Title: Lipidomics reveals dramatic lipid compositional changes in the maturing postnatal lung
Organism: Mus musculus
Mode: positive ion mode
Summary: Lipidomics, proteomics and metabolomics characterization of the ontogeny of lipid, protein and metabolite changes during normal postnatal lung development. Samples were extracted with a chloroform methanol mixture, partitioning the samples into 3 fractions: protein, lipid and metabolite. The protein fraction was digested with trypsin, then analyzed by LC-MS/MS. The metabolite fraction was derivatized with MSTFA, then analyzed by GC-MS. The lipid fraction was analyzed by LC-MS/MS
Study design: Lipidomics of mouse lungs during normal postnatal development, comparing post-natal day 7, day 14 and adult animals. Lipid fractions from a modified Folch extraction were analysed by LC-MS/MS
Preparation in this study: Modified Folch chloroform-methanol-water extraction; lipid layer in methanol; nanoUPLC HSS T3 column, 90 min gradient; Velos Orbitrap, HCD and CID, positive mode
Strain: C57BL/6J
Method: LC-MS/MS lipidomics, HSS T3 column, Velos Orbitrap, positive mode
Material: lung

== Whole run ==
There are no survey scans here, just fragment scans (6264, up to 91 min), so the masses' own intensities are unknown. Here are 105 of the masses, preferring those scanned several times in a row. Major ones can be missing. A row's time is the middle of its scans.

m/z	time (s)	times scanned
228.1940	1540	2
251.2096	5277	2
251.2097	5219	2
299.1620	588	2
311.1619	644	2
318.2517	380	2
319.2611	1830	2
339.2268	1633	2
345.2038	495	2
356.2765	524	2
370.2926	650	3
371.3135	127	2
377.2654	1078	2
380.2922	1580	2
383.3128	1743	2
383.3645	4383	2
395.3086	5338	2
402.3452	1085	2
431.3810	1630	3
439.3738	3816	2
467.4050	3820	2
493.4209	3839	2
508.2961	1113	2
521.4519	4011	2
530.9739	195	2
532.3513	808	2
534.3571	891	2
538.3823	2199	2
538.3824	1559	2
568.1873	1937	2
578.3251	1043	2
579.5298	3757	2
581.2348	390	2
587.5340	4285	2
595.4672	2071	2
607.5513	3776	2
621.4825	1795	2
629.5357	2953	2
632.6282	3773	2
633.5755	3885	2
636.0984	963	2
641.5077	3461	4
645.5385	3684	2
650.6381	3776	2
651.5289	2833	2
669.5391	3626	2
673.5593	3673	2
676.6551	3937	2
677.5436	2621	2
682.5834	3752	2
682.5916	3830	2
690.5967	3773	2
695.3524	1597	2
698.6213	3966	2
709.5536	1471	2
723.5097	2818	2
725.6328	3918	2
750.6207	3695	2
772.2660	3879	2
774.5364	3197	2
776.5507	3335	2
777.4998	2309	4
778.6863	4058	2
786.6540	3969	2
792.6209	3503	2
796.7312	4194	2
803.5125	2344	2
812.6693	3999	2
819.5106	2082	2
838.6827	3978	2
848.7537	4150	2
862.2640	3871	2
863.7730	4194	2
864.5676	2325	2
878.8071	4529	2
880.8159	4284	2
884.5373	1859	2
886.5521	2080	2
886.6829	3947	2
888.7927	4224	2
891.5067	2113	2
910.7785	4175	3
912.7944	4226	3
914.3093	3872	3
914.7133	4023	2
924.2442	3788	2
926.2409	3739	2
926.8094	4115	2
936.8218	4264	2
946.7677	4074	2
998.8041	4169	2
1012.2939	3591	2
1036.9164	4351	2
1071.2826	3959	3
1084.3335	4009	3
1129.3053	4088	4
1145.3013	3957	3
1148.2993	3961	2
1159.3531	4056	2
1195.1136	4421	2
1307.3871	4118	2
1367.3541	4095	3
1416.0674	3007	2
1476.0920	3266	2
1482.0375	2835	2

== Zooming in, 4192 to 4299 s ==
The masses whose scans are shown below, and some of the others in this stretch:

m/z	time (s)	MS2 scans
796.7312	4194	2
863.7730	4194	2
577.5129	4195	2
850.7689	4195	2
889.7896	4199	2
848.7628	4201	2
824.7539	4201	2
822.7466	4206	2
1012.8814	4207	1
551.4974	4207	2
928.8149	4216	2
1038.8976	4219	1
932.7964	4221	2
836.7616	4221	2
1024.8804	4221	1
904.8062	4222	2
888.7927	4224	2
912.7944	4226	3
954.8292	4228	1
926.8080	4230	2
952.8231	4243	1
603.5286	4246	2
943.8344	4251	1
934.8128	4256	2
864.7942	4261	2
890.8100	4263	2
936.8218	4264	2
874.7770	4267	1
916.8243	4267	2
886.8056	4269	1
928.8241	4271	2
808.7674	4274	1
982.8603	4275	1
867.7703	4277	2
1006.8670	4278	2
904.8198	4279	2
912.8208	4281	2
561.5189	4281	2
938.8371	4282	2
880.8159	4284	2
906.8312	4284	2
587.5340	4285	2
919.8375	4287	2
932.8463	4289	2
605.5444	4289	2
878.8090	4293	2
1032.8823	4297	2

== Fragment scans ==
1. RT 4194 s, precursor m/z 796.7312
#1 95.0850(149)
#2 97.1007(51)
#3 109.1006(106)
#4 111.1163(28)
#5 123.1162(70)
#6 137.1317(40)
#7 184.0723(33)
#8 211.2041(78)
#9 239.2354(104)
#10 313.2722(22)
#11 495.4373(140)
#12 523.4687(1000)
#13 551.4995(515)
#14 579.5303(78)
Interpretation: [M+NH4]+ of TG 46:0, C49H94O6 (rule-based lipid annotation).
Annotated peaks: 579.5303 C37H71O4+; 551.4995 C35H67O4+; 523.4687 C33H63O4+; 495.4373 C31H59O4+; 239.2354 C16H31O+; 211.2041 C14H27O+; 123.1162 C9H15+; 109.1006 C8H13+; 97.1007 C7H13+; 95.0850 C7H11+

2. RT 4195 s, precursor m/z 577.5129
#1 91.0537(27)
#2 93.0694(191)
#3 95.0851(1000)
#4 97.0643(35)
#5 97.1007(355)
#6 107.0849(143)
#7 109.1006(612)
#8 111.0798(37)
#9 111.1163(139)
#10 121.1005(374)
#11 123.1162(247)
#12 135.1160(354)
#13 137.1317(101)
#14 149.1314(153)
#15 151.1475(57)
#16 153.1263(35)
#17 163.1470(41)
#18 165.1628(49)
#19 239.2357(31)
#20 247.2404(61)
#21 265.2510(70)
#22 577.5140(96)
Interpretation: C37H69O4+; most likely C37H70O5 as [M+H-H2O]+. No structure assigned. Class: Glycerolipids.
Annotated peaks: 577.5140 C37H69O4+ (precursor); 265.2510 C18H33O+; 247.2404 C18H31+; 165.1628 C12H21+; 163.1470 C12H19+; 151.1475 C11H19+; 149.1314 C11H17+; 137.1317 C10H17+; 135.1160 C10H15+; 123.1162 C9H15+; 121.1005 C9H13+; 111.1163 C8H15+; 109.1006 C8H13+; 107.0849 C8H11+; 97.1007 C7H13+; 95.0851 C7H11+; 93.0694 C7H9+

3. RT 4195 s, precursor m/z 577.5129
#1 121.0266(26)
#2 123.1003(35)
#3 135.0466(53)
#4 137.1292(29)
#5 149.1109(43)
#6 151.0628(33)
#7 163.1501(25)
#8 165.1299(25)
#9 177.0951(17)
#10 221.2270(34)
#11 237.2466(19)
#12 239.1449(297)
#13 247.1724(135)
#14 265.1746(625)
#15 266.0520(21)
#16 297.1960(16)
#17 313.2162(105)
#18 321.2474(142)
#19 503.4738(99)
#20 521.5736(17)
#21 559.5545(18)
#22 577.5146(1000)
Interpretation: Composition C37H69O4+; not identified further. A better scan would help confirm this.

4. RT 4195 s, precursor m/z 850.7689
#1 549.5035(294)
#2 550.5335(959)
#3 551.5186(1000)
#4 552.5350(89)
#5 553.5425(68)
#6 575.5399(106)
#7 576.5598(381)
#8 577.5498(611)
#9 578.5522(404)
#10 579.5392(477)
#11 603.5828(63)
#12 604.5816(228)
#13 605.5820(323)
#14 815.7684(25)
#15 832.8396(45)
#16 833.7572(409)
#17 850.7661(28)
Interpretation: Best ion formula, uncertain: C53H102NO6+. What was isolated is the M+2 isotope of that ion.

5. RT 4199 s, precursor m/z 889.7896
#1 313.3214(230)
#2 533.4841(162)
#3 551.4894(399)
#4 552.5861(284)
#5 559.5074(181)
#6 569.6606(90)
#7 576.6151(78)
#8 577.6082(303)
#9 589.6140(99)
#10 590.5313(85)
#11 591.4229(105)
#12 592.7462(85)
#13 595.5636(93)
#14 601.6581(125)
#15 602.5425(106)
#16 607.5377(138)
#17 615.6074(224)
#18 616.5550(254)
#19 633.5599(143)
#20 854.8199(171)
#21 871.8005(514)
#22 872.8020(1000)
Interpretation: Composition C55H105N2O6+; not identified further. This ion alone may not settle the call.

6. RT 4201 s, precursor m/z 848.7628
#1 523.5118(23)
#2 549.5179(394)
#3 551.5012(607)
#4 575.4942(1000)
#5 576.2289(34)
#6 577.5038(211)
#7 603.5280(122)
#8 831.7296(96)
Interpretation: Composition C53H102NO6+; not identified further.

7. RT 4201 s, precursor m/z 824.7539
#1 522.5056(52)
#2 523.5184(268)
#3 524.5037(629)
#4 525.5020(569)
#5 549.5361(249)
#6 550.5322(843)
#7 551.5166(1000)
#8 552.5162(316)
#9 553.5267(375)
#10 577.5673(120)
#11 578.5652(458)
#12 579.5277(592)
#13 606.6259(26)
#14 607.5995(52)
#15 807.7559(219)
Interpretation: Best ion formula, uncertain: C51H100NO6+. What was isolated is the M+2 isotope of that ion.

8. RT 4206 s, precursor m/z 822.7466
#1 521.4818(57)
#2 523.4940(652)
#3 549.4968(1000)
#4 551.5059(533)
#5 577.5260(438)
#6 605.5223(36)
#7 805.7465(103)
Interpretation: Composition C51H100NO6+; not identified further.

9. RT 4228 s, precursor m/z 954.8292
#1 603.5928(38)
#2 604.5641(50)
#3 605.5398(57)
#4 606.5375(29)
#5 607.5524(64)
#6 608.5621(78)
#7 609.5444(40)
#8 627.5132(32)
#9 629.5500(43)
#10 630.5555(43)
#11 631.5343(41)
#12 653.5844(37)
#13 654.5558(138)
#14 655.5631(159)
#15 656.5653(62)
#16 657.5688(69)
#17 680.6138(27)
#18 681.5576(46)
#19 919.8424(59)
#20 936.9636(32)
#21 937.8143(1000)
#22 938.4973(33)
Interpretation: Best ion formula, uncertain: C61H110NO6+. What was isolated is the M+2 isotope of that ion.

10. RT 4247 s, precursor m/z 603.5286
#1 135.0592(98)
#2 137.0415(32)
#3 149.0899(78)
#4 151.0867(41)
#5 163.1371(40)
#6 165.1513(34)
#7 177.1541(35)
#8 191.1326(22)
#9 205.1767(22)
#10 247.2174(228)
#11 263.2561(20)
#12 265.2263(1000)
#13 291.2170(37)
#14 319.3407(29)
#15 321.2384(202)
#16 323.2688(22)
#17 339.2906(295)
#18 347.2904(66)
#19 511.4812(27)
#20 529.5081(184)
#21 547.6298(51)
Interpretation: Composition C39H71O4+; not identified further. A better scan would help confirm this. Much of the strong signal is not assigned to this ion.

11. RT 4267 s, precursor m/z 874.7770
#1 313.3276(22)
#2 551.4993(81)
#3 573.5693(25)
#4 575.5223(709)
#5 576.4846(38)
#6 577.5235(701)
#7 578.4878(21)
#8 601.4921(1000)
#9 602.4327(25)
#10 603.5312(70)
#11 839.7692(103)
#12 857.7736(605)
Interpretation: Best ion formula, uncertain: C55H104NO6+. Much of the strong signal is not assigned to this ion.

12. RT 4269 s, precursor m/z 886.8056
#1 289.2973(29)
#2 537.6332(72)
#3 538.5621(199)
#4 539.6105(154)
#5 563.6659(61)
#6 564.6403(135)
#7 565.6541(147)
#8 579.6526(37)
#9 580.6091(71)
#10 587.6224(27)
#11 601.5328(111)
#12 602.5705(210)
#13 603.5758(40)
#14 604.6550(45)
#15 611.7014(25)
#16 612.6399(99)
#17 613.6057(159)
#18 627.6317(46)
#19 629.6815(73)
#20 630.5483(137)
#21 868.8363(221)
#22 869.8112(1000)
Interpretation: Best ion formula, uncertain: C57H106NO5+. What was isolated is the M+2 isotope of that ion.

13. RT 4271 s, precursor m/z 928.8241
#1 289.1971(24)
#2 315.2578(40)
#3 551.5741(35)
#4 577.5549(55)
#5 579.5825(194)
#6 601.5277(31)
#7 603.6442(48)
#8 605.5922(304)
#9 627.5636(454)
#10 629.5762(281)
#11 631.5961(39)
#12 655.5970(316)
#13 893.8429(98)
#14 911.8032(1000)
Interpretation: Best ion formula, uncertain: C59H110NO6+.
Annotated peaks: 911.8032 C59H107O6+ (NH3 lost); 655.5970 C44H79O3+; 579.5825 C42H75+

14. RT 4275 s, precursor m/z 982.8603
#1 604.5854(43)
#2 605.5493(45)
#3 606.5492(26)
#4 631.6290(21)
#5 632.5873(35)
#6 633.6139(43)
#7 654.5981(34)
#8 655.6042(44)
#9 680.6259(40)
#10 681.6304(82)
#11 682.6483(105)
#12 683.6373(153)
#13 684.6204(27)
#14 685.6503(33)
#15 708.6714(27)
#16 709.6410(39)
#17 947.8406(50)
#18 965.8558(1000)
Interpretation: Best ion formula, uncertain: C63H114NO6+. What was isolated is the M+2 isotope of that ion.

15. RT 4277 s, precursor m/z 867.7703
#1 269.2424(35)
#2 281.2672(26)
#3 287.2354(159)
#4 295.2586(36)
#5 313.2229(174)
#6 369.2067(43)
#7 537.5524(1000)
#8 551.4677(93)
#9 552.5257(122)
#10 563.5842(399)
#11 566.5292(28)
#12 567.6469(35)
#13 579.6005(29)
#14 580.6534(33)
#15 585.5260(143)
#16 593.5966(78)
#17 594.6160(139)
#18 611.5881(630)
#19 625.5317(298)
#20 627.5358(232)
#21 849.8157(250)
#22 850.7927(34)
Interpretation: Best ion formula, uncertain: C57H103O5+. This ion alone may not settle the call. Much of the strong signal is not assigned to this ion.

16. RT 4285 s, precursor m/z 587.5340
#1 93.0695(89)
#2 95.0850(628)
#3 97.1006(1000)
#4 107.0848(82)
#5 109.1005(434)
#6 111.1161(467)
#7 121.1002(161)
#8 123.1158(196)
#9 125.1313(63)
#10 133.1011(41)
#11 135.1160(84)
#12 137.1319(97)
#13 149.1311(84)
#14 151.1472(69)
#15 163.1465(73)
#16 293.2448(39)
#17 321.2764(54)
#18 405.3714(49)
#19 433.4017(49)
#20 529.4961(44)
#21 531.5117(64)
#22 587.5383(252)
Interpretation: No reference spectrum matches. Formula candidates: C39H71O3+ 0.88. The first would be C39H70O3 as [M+H]+. If C39H71O3+: fragments: 531.5117 C36H67O2+, 529.4961 C36H65O2+, 433.4017 C29H53O2+, 405.3714 C27H49O2+, 321.2764 C21H37O2+, 163.1465 C12H19+, 151.1472 C11H19+, 149.1311 C11H17+, 137.1319 C10H17+, 135.1160 C10H15+, 133.1011 C10H13+, 125.1313 C9H17+, 123.1158 C9H15+, 121.1002 C9H13+, 111.1161 C8H15+, 109.1005 C8H13+, 107.0848 C8H11+, 97.1006 C7H13+, 95.0850 C7H11+, 93.0695 C7H9+.

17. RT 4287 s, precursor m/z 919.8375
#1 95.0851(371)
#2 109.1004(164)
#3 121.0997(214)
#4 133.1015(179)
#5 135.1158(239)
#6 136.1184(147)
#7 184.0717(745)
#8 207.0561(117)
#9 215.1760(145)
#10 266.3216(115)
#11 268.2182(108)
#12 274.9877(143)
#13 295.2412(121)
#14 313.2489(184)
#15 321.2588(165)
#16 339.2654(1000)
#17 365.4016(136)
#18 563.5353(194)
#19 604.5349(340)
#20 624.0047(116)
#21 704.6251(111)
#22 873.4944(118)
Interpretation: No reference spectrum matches. No formula scored well. Small ions: 135.1158 C10H15+, 121.0997 C9H13+, 109.1004 C8H13+, 95.0851 C7H11+.

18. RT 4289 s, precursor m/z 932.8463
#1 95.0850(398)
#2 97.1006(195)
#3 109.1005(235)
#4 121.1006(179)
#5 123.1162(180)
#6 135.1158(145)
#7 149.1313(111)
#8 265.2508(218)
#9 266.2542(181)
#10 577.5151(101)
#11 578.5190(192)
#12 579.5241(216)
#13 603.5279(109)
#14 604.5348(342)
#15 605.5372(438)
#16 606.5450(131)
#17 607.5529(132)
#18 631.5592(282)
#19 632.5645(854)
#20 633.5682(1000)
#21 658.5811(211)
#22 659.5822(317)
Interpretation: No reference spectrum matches. No formula scored well. Small ions: 149.1313 C11H17+, 135.1158 C10H15+, 123.1162 C9H15+, 121.1006 C9H13+, 109.1005 C8H13+, 97.1006 C7H13+, 95.0850 C7H11+.

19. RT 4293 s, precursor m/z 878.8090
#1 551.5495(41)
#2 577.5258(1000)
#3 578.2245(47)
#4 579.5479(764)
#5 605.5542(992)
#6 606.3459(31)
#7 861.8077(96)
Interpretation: Best ion formula, uncertain: C55H108NO6+.

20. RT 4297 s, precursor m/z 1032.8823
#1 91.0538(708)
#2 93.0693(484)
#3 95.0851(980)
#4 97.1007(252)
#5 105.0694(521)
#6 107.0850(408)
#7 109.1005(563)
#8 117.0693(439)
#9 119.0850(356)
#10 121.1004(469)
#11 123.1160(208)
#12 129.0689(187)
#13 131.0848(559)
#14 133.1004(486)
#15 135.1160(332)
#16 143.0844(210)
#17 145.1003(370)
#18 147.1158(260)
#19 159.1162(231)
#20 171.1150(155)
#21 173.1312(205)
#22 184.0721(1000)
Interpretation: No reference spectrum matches. No formula scored well. Small ions: 173.1312 C13H17+, 171.1150 C13H15+, 159.1162 C12H15+, 147.1158 C11H15+, 145.1003 C11H13+, 143.0844 C11H11+, 135.1160 C10H15+, 133.1004 C10H13+, 131.0848 C10H11+, 129.0689 C10H9+, 123.1160 C9H15+, 121.1004 C9H13+, 119.0850 C9H11+, 117.0693 C9H9+, 109.1005 C8H13+, 107.0850 C8H11+, 105.0694 C8H9+, 97.1007 C7H13+, 95.0851 C7H11+, 93.0693 C7H9+, 91.0538 C7H7+.

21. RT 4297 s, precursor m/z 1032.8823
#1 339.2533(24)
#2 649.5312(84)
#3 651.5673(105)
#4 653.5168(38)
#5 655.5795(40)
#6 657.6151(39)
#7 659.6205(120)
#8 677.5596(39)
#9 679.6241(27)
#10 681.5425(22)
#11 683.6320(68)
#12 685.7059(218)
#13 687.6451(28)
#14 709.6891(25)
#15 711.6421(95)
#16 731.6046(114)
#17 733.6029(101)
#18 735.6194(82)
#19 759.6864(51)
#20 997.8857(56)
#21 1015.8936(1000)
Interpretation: Best ion formula, uncertain: C67H118NO6+. A better scan would help confirm this.

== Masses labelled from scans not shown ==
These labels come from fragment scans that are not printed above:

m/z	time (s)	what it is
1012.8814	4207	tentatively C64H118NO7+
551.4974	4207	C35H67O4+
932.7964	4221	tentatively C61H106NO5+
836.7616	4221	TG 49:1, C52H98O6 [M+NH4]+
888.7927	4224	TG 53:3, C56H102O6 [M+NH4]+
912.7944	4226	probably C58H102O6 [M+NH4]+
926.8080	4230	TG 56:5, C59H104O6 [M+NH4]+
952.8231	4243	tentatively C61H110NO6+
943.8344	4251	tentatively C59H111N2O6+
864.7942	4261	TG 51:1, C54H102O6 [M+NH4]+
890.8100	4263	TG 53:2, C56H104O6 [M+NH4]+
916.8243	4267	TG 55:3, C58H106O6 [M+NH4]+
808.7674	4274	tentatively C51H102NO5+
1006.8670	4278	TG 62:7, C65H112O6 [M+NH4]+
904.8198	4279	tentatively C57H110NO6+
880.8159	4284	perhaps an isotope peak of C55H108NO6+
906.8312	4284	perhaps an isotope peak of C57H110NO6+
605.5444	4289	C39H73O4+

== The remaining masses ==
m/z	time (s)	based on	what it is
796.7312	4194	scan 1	TG 46:0, C49H94O6 [M+NH4]+
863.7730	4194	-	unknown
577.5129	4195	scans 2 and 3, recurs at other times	probably C37H70O5 [M+H-H2O]+ (perhaps background, or a peak's tail)
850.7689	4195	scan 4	perhaps an isotope peak of C53H102NO6+
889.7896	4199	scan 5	probably C55H105N2O6+
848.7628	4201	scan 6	probably C53H102NO6+
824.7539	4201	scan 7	perhaps an isotope peak of C51H100NO6+
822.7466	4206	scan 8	probably C51H100NO6+
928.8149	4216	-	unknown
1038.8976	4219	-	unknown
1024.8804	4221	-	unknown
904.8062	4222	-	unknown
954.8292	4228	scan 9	perhaps an isotope peak of C61H110NO6+
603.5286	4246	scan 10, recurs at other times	probably C39H71O4+ (the spectrum may be mixed) (perhaps background, or a peak's tail)
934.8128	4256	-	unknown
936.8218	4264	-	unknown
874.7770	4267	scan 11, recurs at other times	tentatively C55H104NO6+ (the spectrum may be mixed) (perhaps background, or a peak's tail)
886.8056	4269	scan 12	perhaps an isotope peak of C57H106NO5+
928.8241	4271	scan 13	tentatively C59H110NO6+
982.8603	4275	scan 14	perhaps an isotope peak of C63H114NO6+
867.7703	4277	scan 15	tentatively C57H103O5+ (the spectrum may be mixed)
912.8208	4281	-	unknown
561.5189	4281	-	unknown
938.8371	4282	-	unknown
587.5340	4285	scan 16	unknown
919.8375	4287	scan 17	unknown
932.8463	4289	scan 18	unknown
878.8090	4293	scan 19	tentatively C55H108NO6+
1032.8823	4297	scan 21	tentatively C67H118NO6+